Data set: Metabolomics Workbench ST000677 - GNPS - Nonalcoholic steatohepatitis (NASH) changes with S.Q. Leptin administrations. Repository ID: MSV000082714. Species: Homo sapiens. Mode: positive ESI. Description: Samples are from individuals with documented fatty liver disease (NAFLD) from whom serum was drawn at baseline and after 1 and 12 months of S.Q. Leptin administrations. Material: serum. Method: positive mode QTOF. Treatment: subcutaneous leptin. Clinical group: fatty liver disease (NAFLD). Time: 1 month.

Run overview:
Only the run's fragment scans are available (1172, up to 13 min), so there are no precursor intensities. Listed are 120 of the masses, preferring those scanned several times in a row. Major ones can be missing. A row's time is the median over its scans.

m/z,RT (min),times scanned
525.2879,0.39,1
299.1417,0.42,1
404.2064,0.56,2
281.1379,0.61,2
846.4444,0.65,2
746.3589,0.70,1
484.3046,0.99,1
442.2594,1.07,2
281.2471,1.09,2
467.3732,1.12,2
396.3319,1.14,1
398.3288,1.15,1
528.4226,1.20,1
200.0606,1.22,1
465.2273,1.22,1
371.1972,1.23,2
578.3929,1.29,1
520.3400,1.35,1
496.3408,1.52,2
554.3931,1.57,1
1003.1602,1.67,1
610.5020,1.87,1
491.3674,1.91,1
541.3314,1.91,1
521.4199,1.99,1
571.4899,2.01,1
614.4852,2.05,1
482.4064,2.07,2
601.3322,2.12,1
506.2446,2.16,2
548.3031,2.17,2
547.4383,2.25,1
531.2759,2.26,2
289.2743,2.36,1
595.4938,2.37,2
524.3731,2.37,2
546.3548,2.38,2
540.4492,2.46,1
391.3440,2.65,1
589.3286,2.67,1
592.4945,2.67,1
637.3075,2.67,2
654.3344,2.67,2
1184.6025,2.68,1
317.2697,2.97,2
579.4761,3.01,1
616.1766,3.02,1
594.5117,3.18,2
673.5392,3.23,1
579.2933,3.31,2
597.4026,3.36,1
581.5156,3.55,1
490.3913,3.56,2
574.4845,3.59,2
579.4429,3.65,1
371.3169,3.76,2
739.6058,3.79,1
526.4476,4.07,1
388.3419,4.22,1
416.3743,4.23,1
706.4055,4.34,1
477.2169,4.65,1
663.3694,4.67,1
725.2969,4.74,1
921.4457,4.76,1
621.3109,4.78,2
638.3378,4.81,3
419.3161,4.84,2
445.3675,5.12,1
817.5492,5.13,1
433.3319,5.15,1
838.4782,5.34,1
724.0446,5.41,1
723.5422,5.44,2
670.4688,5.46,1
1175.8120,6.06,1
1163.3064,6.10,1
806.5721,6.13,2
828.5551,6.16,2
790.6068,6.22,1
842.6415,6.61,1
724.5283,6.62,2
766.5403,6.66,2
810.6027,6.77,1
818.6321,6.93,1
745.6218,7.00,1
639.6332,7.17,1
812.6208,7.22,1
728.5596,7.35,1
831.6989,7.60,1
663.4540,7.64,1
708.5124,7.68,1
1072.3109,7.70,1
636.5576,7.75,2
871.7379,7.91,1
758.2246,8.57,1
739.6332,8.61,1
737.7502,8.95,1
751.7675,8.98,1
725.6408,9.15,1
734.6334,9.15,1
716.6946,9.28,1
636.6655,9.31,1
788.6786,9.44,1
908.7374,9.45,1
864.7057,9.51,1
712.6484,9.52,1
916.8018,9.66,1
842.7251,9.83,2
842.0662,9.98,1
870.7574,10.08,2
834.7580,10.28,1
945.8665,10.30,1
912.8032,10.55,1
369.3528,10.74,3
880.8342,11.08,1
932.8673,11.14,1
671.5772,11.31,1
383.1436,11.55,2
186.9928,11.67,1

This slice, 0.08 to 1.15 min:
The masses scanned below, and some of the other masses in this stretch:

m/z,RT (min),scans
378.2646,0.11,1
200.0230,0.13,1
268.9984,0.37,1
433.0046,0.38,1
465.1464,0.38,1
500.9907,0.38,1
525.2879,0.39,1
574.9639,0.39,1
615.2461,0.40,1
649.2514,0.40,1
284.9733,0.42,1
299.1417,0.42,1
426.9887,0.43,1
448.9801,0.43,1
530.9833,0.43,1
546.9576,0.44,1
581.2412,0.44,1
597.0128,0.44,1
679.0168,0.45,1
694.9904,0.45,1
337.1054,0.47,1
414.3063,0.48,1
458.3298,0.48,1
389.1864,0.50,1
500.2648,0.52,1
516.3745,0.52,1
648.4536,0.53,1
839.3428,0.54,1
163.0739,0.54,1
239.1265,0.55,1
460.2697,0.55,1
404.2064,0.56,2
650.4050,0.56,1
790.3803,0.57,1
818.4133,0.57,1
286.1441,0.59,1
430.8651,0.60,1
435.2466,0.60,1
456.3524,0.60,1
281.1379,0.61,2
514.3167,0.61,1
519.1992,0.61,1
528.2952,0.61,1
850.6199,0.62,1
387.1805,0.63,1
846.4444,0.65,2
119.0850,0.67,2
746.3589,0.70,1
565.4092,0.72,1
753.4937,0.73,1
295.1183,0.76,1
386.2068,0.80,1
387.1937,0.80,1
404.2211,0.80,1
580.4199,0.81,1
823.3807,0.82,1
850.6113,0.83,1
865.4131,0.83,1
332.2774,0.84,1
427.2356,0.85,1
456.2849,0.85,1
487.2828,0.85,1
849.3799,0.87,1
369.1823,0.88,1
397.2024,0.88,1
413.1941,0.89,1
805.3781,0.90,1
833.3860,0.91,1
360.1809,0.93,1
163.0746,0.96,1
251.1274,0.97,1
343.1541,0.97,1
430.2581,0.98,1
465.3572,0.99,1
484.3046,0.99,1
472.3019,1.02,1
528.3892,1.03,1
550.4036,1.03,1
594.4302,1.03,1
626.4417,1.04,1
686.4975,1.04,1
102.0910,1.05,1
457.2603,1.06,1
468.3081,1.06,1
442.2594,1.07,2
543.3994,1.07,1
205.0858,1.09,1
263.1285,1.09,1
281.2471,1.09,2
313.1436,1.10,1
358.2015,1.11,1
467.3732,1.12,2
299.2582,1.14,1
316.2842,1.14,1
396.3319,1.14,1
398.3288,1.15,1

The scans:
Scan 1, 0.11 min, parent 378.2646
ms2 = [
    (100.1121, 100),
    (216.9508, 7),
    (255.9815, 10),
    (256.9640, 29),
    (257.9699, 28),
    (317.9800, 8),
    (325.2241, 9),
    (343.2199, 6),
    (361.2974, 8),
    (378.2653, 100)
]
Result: Likely formula C22H35NO4 ([M+H]+, ion C22H36NO4+). (p = 0.80). Class: Benzene and substituted derivatives.
Annotated peaks:
100.1121 C6H14N+
378.2653 C22H36NO4+ precursor

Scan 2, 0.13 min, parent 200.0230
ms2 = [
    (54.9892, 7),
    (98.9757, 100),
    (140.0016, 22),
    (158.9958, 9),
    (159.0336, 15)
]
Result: Reads as calcium adduct ion (CaC6H10NO4+). (p = 0.80)

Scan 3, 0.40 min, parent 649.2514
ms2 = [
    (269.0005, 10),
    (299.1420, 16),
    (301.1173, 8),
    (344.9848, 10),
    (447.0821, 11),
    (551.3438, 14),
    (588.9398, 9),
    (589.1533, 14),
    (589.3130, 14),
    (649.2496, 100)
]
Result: Ion formula probably C33H37N4O10+. A better scan would help confirm this.

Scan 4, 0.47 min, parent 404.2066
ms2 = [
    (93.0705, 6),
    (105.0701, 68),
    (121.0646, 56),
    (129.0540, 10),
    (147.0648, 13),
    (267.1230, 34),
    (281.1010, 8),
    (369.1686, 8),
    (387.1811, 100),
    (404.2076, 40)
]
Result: Likely formula C22H26O6 ([M+NH4]+, ion C22H30NO6+). (p = 0.99).
Candidates for C22H26O6 [M+NH4]+, with the chance of each:
Cc1ccc(C2OC3COC(c4ccc(C)cc4)OC3C(C(O)CO)O2)cc1 (0.47)
Cc1cccc(C2OC3COC(c4cccc(C)c4)OC3C(C(O)CO)O2)c1 (0.06)
Cc1ccccc1C1OC2COC(c3ccccc3C)OC2C(C(O)CO)O1 (0.05)
Cc1ccc(C2OCC(C3OC(c4ccc(C)cc4)OC3C(O)CO)O2)cc1 (0.04)
other (0.38)
Annotated peaks:
93.0705 C7H9+
105.0701 C8H9+
121.0646 C8H9O+
129.0540 C6H9O3+
147.0648 C6H11O4+
267.1230 C14H19O5+
281.1010 C14H17O6+
369.1686 C22H25O5+ loss of H2O + NH3
387.1811 C22H27O6+ loss of NH3
404.2076 C22H30NO6+ precursor

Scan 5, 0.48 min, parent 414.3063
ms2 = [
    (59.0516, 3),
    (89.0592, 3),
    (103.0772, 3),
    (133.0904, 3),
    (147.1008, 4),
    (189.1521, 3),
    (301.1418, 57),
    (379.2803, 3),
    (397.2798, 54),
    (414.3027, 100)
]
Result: Mass differences fit NH3 to 397.2798. Small ions: 89.0592 C4H9O2+. No confident formula. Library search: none.

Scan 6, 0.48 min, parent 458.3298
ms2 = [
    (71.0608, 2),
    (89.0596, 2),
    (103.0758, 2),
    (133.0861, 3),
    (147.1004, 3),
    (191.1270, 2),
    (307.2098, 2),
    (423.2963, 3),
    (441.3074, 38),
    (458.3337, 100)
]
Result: Small ions: 133.0861 C6H13O3+, 103.0758 C5H11O2+, 89.0596 C4H9O2+, 71.0608 C3H7N2+. No confident formula. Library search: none.

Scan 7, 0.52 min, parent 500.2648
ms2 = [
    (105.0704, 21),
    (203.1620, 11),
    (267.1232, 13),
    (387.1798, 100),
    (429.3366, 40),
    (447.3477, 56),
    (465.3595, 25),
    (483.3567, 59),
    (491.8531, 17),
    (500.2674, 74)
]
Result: Small ions: 105.0704 C8H9+. No confident formula. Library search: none.

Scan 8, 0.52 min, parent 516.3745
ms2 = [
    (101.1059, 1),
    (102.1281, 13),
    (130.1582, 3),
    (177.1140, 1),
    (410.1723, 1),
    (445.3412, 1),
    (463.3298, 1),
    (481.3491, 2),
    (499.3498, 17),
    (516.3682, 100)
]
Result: Small ions: 130.1582 C8H20N+, 102.1281 C6H16N+. No confident formula. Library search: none.

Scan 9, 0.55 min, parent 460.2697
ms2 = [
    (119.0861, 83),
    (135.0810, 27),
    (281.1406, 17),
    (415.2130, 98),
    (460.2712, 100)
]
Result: Ion formula probably C26H38NO6+. (p = 0.59).
Annotated peaks:
119.0861 C9H11+
135.0810 C9H11O+
281.1406 C18H19NO2+•
415.2130 C24H31O6+ loss of C2H7N
460.2712 C26H38NO6+ precursor

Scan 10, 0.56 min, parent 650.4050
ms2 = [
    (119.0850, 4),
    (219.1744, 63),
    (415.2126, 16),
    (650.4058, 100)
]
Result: Small ions: 119.0850 C9H11+. Candidate ion formulas, none certain: C39H56NO7+, score 0.10. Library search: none.

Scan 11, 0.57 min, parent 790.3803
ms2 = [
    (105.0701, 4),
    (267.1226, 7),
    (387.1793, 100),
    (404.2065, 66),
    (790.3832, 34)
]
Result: Elutes with scan 4, and the two masses fit one molecule, C22H26O6, as [M+NH4]+ there and [2M+NH4]+ here. That would make the ion C44H56NO12+.
Annotated peaks:
105.0701 C8H9+
267.1226 C14H19O5+
387.1793 C22H27O6+
404.2065 C22H30NO6+
790.3832 C44H56NO12+ precursor

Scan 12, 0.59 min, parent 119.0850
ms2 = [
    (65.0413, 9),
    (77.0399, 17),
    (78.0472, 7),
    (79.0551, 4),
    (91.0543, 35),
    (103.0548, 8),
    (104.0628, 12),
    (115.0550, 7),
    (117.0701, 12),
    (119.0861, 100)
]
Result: The ion is C9H11+. May be an in-source fragment. (p = 1.00).
Annotated peaks:
78.0472 C6H6+•
79.0551 C6H7+ loss of C3H4
91.0543 C7H7+ loss of C2H4
103.0548 C8H7+ loss of CH4
104.0628 C8H8+•
119.0861 C9H11+ precursor

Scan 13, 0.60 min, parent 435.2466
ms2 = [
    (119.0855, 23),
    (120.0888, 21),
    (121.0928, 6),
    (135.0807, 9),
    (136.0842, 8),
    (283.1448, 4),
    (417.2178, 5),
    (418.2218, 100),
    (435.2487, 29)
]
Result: Small ions: 135.0807 C9H11O+, 119.0855 C9H11+. No confident formula. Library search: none.

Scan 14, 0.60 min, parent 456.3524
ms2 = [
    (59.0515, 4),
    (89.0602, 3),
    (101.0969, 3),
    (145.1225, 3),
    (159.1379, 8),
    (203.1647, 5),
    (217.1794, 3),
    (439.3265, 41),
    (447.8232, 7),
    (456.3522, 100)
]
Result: Small ions: 145.1225 C8H17O2+, 101.0969 C6H13O+, 89.0602 C4H9O2+. No confident formula. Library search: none.

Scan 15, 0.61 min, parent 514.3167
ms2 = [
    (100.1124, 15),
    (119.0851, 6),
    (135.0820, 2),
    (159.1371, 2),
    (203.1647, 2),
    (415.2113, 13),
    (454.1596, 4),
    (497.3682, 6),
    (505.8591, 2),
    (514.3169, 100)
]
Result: Small ions: 119.0851 C9H11+, 100.1124 C6H14N+. No confident formula. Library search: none.

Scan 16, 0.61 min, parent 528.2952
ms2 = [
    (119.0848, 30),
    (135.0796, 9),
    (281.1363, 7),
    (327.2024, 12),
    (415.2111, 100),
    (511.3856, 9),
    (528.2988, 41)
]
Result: Small ions: 119.0848 C9H11+. Candidate ion formulas, none certain: C28H43NNaO7+, score 0.11. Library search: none.

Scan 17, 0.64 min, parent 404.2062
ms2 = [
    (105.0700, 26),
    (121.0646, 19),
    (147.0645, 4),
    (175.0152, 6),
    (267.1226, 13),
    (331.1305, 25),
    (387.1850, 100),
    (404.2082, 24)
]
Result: Likely formula C22H26O6 ([M+NH4]+, ion C22H30NO6+).

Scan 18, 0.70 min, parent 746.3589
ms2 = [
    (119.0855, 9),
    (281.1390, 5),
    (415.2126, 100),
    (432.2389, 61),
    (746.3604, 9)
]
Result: Small ions: 119.0855 C9H11+. Candidate ion formulas, none certain: C35H56NO16+, score 0.21. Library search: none.

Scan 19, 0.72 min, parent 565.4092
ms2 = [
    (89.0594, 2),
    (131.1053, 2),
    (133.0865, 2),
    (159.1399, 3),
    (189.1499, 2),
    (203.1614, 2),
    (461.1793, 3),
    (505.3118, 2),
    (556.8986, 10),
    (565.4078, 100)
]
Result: Small ions: 133.0865 C6H13O3+, 89.0594 C4H9O2+. No confident formula. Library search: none.

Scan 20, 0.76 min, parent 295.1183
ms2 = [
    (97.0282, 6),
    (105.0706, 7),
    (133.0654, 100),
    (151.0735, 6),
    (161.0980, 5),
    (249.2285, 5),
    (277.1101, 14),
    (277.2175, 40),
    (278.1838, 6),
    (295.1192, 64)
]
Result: Mass differences fit C6H10O5 to 133.0654. Small ions: 105.0706 C8H9+. No confident formula. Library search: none.

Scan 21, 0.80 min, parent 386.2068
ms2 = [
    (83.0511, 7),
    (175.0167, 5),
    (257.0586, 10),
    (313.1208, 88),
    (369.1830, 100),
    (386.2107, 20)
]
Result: Ion formula probably C19H33NO5P+. (p = 0.57).
Annotated peaks:
257.0586 C11H14O5P+
313.1208 C15H22O5P+ loss of C4H11N
369.1830 C19H30O5P+ loss of NH3
386.2107 C19H33NO5P+ precursor

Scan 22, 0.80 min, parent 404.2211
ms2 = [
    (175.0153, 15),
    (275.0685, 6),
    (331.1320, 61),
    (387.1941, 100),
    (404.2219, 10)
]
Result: Likely metal adduct ion. (p = 0.57)

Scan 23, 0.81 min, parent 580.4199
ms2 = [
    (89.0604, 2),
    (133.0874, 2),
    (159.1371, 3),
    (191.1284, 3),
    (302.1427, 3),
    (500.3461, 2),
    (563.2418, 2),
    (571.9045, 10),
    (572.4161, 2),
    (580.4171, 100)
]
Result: Small ions: 89.0604 C4H9O2+. No confident formula. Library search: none.

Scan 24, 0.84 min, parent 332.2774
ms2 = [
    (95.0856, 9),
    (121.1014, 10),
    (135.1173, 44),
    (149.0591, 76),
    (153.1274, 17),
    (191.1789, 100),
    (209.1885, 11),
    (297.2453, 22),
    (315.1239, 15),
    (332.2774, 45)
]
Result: Small ions: 121.1014 C9H13+, 95.0856 C7H11+. No confident formula. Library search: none.

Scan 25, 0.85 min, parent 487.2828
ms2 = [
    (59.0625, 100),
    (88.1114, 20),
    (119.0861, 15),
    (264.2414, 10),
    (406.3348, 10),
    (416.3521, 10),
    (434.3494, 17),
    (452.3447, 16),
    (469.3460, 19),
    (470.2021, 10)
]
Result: Small ions: 119.0861 C9H11+, 88.1114 C5H14N+. No confident formula. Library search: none.

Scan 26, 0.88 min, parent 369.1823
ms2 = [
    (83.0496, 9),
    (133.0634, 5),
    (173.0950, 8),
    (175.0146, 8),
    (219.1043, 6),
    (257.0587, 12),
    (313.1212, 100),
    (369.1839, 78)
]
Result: Small ions: 83.0496 C5H7O+. Candidate ion formulas, none certain: C19H30O5P+, score 0.21. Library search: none.

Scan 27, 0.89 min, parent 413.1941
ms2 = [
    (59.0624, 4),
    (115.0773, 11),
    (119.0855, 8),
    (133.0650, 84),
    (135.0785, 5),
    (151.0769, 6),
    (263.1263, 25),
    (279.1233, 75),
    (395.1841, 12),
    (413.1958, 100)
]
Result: Likely formula C24H28O6 ([M+H]+, ion C24H29O6+). (p = 0.89).
Annotated peaks:
119.0855 C9H11+
133.0650 C9H9O+
263.1263 C15H19O4+
279.1233 C15H19O5+
395.1841 C24H27O5+ loss of H2O
413.1958 C24H29O6+ precursor

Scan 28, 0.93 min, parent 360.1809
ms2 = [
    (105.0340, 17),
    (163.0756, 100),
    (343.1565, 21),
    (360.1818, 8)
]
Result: Tentatively Di(propylene glycol) dibenzoate, CC(COCC(C)OC(=O)c1ccccc1)OC(=O)c1ccccc1 or a related isomer (C20H22O5, [M+NH4]+). (p = 0.58).
Candidates for C20H22O5 [M+NH4]+, with the chance of each:
Di(propylene glycol) dibenzoate, CC(COCC(C)OC(=O)c1ccccc1)OC(=O)c1ccccc1 (0.40)
3-(3-benzoyloxypropoxy)propyl benzoate, O=C(OCCCOCCCOC(=O)c1ccccc1)c1ccccc1 (0.08)
2-(2-benzoyloxypropoxy)propyl benzoate, CC(COC(=O)c1ccccc1)OCC(C)OC(=O)c1ccccc1 (0.04)
2-(1-benzoyloxypropan-2-yloxy)propyl benzoate, CC(COC(=O)c1ccccc1)OC(C)COC(=O)c1ccccc1 (0.03)
other (0.45)
Annotated peaks:
105.0340 C7H5O+
163.0756 C10H11O2+
360.1818 C20H26NO5+ precursor

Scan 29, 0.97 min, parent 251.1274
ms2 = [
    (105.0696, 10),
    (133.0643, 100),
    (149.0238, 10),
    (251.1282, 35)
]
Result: Likely formula C14H18O4 ([M+H]+, ion C14H19O4+). (p = 0.80). Class: Benzene and substituted derivatives.
Annotated peaks:
105.0696 C8H9+
133.0643 C9H9O+
149.0238 C8H5O3+
251.1282 C14H19O4+ precursor

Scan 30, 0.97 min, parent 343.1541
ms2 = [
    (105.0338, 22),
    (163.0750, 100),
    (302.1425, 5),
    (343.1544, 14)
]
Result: Comes out with scan 28, and together they fit one molecule, C20H22O5, as [M+NH4]+ there and [M+H]+ here. [M+H]+ of C20H22O5; best candidate, uncertain: Di(propylene glycol) dibenzoate, CC(COCC(C)OC(=O)c1ccccc1)OC(=O)c1ccccc1. (p = 0.69).
Candidates for C20H22O5 [M+H]+, with the chance of each:
Di(propylene glycol) dibenzoate, CC(COCC(C)OC(=O)c1ccccc1)OC(=O)c1ccccc1 (0.69)
2-(2-benzoyloxypropoxy)propyl benzoate, CC(COC(=O)c1ccccc1)OCC(C)OC(=O)c1ccccc1 (0.09)
3-(3-benzoyloxypropoxy)propyl benzoate, O=C(OCCCOCCCOC(=O)c1ccccc1)c1ccccc1 (0.08)
2-(1-benzoyloxypropan-2-yloxy)propyl benzoate, CC(COC(=O)c1ccccc1)OC(C)COC(=O)c1ccccc1 (0.08)
other (0.06)
Annotated peaks:
105.0338 C7H5O+
163.0750 C10H11O2+
343.1544 C20H23O5+ precursor

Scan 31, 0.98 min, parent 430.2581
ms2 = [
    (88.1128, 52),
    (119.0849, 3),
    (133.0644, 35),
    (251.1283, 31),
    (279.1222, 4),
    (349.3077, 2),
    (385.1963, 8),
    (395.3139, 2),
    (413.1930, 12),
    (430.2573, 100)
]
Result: Small ions: 119.0849 C9H11+, 88.1128 C5H14N+. Candidate ion formulas, none certain: C18H41NO8P+, score 0.16; C25H36NO5+, score 0.16. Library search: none.

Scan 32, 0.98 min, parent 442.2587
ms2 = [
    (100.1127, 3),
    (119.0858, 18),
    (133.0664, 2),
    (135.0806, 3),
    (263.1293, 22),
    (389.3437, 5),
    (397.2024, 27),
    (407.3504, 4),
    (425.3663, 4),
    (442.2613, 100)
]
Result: Small ions: 135.0806 C9H11O+, 119.0858 C9H11+, 100.1127 C6H14N+. Candidate ion formulas, none certain: C26H36NO5+, score 0.27. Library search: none.

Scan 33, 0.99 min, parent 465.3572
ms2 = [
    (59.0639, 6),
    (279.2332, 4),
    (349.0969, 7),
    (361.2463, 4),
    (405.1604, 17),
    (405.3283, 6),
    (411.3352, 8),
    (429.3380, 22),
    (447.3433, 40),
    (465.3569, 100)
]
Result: Ion formula probably C28H49O5+. A better scan would help confirm this.

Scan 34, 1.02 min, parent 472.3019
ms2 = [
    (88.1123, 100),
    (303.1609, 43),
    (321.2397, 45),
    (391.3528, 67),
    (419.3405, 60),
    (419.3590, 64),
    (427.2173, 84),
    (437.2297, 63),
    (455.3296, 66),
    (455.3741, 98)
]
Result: Small ions: 88.1123 C5H14N+. No confident formula. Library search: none.

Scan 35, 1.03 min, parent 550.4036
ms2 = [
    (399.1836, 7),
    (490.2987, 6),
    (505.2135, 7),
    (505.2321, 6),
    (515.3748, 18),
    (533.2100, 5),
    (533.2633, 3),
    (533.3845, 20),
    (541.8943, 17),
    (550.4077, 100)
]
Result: No confident formula. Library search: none.

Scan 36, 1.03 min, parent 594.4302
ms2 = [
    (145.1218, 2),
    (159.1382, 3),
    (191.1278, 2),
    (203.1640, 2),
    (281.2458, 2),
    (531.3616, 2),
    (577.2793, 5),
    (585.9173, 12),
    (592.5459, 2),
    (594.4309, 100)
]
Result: Small ions: 159.1382 C9H19O2+. No confident formula. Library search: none.

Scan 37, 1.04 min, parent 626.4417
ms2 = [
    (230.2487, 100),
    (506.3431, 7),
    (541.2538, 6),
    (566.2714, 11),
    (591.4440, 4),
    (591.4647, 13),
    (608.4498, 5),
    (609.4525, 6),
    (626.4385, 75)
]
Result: Candidate ion formulas, none certain: C31H65NO9P+, score 0.10. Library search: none.

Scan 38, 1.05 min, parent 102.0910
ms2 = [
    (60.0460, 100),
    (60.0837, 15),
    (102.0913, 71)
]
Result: Ion formula probably C5H12NO+.

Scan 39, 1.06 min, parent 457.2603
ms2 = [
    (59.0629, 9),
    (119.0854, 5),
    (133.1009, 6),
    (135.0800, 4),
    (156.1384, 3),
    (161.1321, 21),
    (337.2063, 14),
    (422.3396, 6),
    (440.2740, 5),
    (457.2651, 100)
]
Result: Small ions: 161.1321 C12H17+, 156.1384 C9H18NO+, 133.1009 C10H13+, 119.0854 C9H11+. No confident formula. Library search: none.

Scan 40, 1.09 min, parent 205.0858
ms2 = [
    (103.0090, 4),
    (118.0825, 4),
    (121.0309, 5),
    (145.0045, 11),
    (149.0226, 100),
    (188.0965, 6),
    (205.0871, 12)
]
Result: Likely Monobutyl phthalate, CCCCOC(=O)c1ccccc1C(=O)O (C12H14O4, [M+H-H2O]+). A better scan would help confirm this. (p = 0.76).
Candidates for C12H14O4 [M+H-H2O]+, with the chance of each:
Monobutyl phthalate, CCCCOC(=O)c1ccccc1C(=O)O (0.76)
other (0.24)
Annotated peaks:
149.0226 C8H5O3+ loss of C4H8
205.0871 C12H13O3+ precursor

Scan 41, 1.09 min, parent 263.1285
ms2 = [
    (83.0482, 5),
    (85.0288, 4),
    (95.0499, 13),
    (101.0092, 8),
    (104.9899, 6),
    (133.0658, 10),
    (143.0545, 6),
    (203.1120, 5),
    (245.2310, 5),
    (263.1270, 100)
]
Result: Ion formula probably C15H19O4+. A better scan would help confirm this.

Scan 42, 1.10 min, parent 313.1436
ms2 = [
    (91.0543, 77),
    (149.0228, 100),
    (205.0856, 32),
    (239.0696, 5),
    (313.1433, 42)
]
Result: [M+H]+ of C19H20O4; probably Benzyl butyl phthalate, CCCCOC(=O)c1ccccc1C(=O)OCc1ccccc1 or a near isomer. (p = 0.81).
Candidates for C19H20O4 [M+H]+, with the chance of each:
Benzyl butyl phthalate, CCCCOC(=O)c1ccccc1C(=O)OCc1ccccc1 (0.45)
other (0.55)
Annotated peaks:
91.0543 C7H7+
149.0228 C8H5O3+
205.0856 C12H13O3+
239.0696 C15H11O3+ loss of C4H10O
313.1433 C19H21O4+ precursor

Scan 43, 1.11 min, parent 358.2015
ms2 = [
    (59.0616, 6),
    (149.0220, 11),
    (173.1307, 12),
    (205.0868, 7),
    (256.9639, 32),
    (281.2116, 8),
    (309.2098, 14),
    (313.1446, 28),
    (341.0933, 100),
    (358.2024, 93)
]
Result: Ion formula probably C21H28NO4+. The call may need more than this one scan.

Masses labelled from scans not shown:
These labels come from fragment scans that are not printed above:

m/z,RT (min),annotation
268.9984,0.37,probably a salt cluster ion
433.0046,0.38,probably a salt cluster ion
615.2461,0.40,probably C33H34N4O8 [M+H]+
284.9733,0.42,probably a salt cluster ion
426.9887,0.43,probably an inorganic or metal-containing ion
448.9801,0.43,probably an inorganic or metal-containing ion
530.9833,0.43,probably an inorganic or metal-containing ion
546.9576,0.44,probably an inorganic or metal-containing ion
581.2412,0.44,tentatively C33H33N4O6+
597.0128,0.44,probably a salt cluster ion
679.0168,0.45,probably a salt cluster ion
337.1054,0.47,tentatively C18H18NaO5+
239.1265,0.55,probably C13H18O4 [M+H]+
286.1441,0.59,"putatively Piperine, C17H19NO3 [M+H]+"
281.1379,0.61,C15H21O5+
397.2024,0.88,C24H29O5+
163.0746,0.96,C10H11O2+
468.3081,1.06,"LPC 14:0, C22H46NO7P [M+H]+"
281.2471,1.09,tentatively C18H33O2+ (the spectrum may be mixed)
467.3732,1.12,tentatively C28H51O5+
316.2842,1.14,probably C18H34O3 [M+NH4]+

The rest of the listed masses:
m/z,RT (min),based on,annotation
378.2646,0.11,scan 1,probably C22H35NO4 [M+H]+
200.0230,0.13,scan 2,probably a calcium adduct ion
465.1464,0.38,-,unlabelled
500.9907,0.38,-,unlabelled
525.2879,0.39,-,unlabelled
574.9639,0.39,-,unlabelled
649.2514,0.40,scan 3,tentatively C33H37N4O10+
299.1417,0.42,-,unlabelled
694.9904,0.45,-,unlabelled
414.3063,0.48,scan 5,unlabelled
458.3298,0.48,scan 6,unlabelled
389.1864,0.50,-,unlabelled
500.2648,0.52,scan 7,unlabelled
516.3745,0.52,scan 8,unlabelled
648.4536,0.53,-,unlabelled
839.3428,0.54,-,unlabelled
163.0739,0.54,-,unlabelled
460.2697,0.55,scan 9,tentatively C26H38NO6+
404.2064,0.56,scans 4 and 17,probably C22H26O6 [M+NH4]+
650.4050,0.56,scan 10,unlabelled
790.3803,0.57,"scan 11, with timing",probably [2M+NH4]+ of the molecule that gives 404.2064 (C22H26O6)
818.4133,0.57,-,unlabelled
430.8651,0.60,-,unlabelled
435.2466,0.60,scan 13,unlabelled
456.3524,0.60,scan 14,unlabelled
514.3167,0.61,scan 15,unlabelled
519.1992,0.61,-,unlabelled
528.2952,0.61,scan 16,unlabelled
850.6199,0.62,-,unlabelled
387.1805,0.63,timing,probably [M+H]+ of the molecule that gives 404.2064 (C22H26O6)
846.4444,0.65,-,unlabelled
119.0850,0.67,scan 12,C9H11+
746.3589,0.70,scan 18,unlabelled
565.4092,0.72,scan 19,unlabelled
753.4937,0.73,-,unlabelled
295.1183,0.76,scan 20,unlabelled
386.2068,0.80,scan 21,tentatively C19H33NO5P+
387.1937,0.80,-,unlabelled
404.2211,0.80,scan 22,probably a metal adduct ion
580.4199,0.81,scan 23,unlabelled
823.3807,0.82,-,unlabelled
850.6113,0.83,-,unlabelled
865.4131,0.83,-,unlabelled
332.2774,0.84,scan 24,unlabelled
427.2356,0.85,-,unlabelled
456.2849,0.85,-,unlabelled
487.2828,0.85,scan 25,unlabelled
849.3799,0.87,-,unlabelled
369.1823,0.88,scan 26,unlabelled
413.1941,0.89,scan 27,probably C24H28O6 [M+H]+
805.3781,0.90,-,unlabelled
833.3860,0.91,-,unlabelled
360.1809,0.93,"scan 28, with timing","probably [M+NH4]+ of the molecule that gives 343.1541 (tentatively Di(propylene glycol) dibenzoate), usually a lab contaminant"
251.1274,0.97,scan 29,probably C14H18O4 [M+H]+
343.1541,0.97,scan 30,"tentatively Di(propylene glycol) dibenzoate, C20H22O5 [M+H]+, usually a lab contaminant"
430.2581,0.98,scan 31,unlabelled
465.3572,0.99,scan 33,tentatively C28H49O5+
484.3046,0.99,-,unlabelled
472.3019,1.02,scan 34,unlabelled
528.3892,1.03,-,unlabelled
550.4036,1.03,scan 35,unlabelled
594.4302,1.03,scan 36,unlabelled
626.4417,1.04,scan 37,unlabelled
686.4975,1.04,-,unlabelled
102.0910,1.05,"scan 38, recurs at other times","tentatively C5H12NO+ (perhaps background, or a peak's tail)"
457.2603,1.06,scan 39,unlabelled
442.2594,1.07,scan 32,unlabelled
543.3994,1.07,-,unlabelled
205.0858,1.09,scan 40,"likely Monobutyl phthalate, C12H14O4 [M+H-H2O]+, usually a lab contaminant"
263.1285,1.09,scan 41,tentatively C15H19O4+
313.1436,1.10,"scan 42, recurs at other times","likely Benzyl butyl phthalate or an isomer, C19H20O4 [M+H]+, usually a lab contaminant (perhaps background, or a peak's tail)"
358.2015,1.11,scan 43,tentatively C21H28NO4+
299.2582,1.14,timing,probably [M+H]+ of the molecule that gives 316.2842 (C18H34O3)
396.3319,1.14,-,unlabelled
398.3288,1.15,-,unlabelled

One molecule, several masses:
- At 0.56 min, 3 masses probably come from one molecule, C22H26O6: 404.2064 [M+NH4]+, 387.1805 [M+H]+ and 790.3803 [2M+NH4]+.
- At 0.97 min, 2 masses probably come from one molecule, tentatively Di(propylene glycol) dibenzoate (C20H22O5), usually a lab contaminant: 343.1541 [M+H]+ and 360.1809 [M+NH4]+.
- At 1.14 min, 2 masses probably come from one molecule, C18H34O3: 316.2842 [M+NH4]+ and 299.2582 [M+H]+.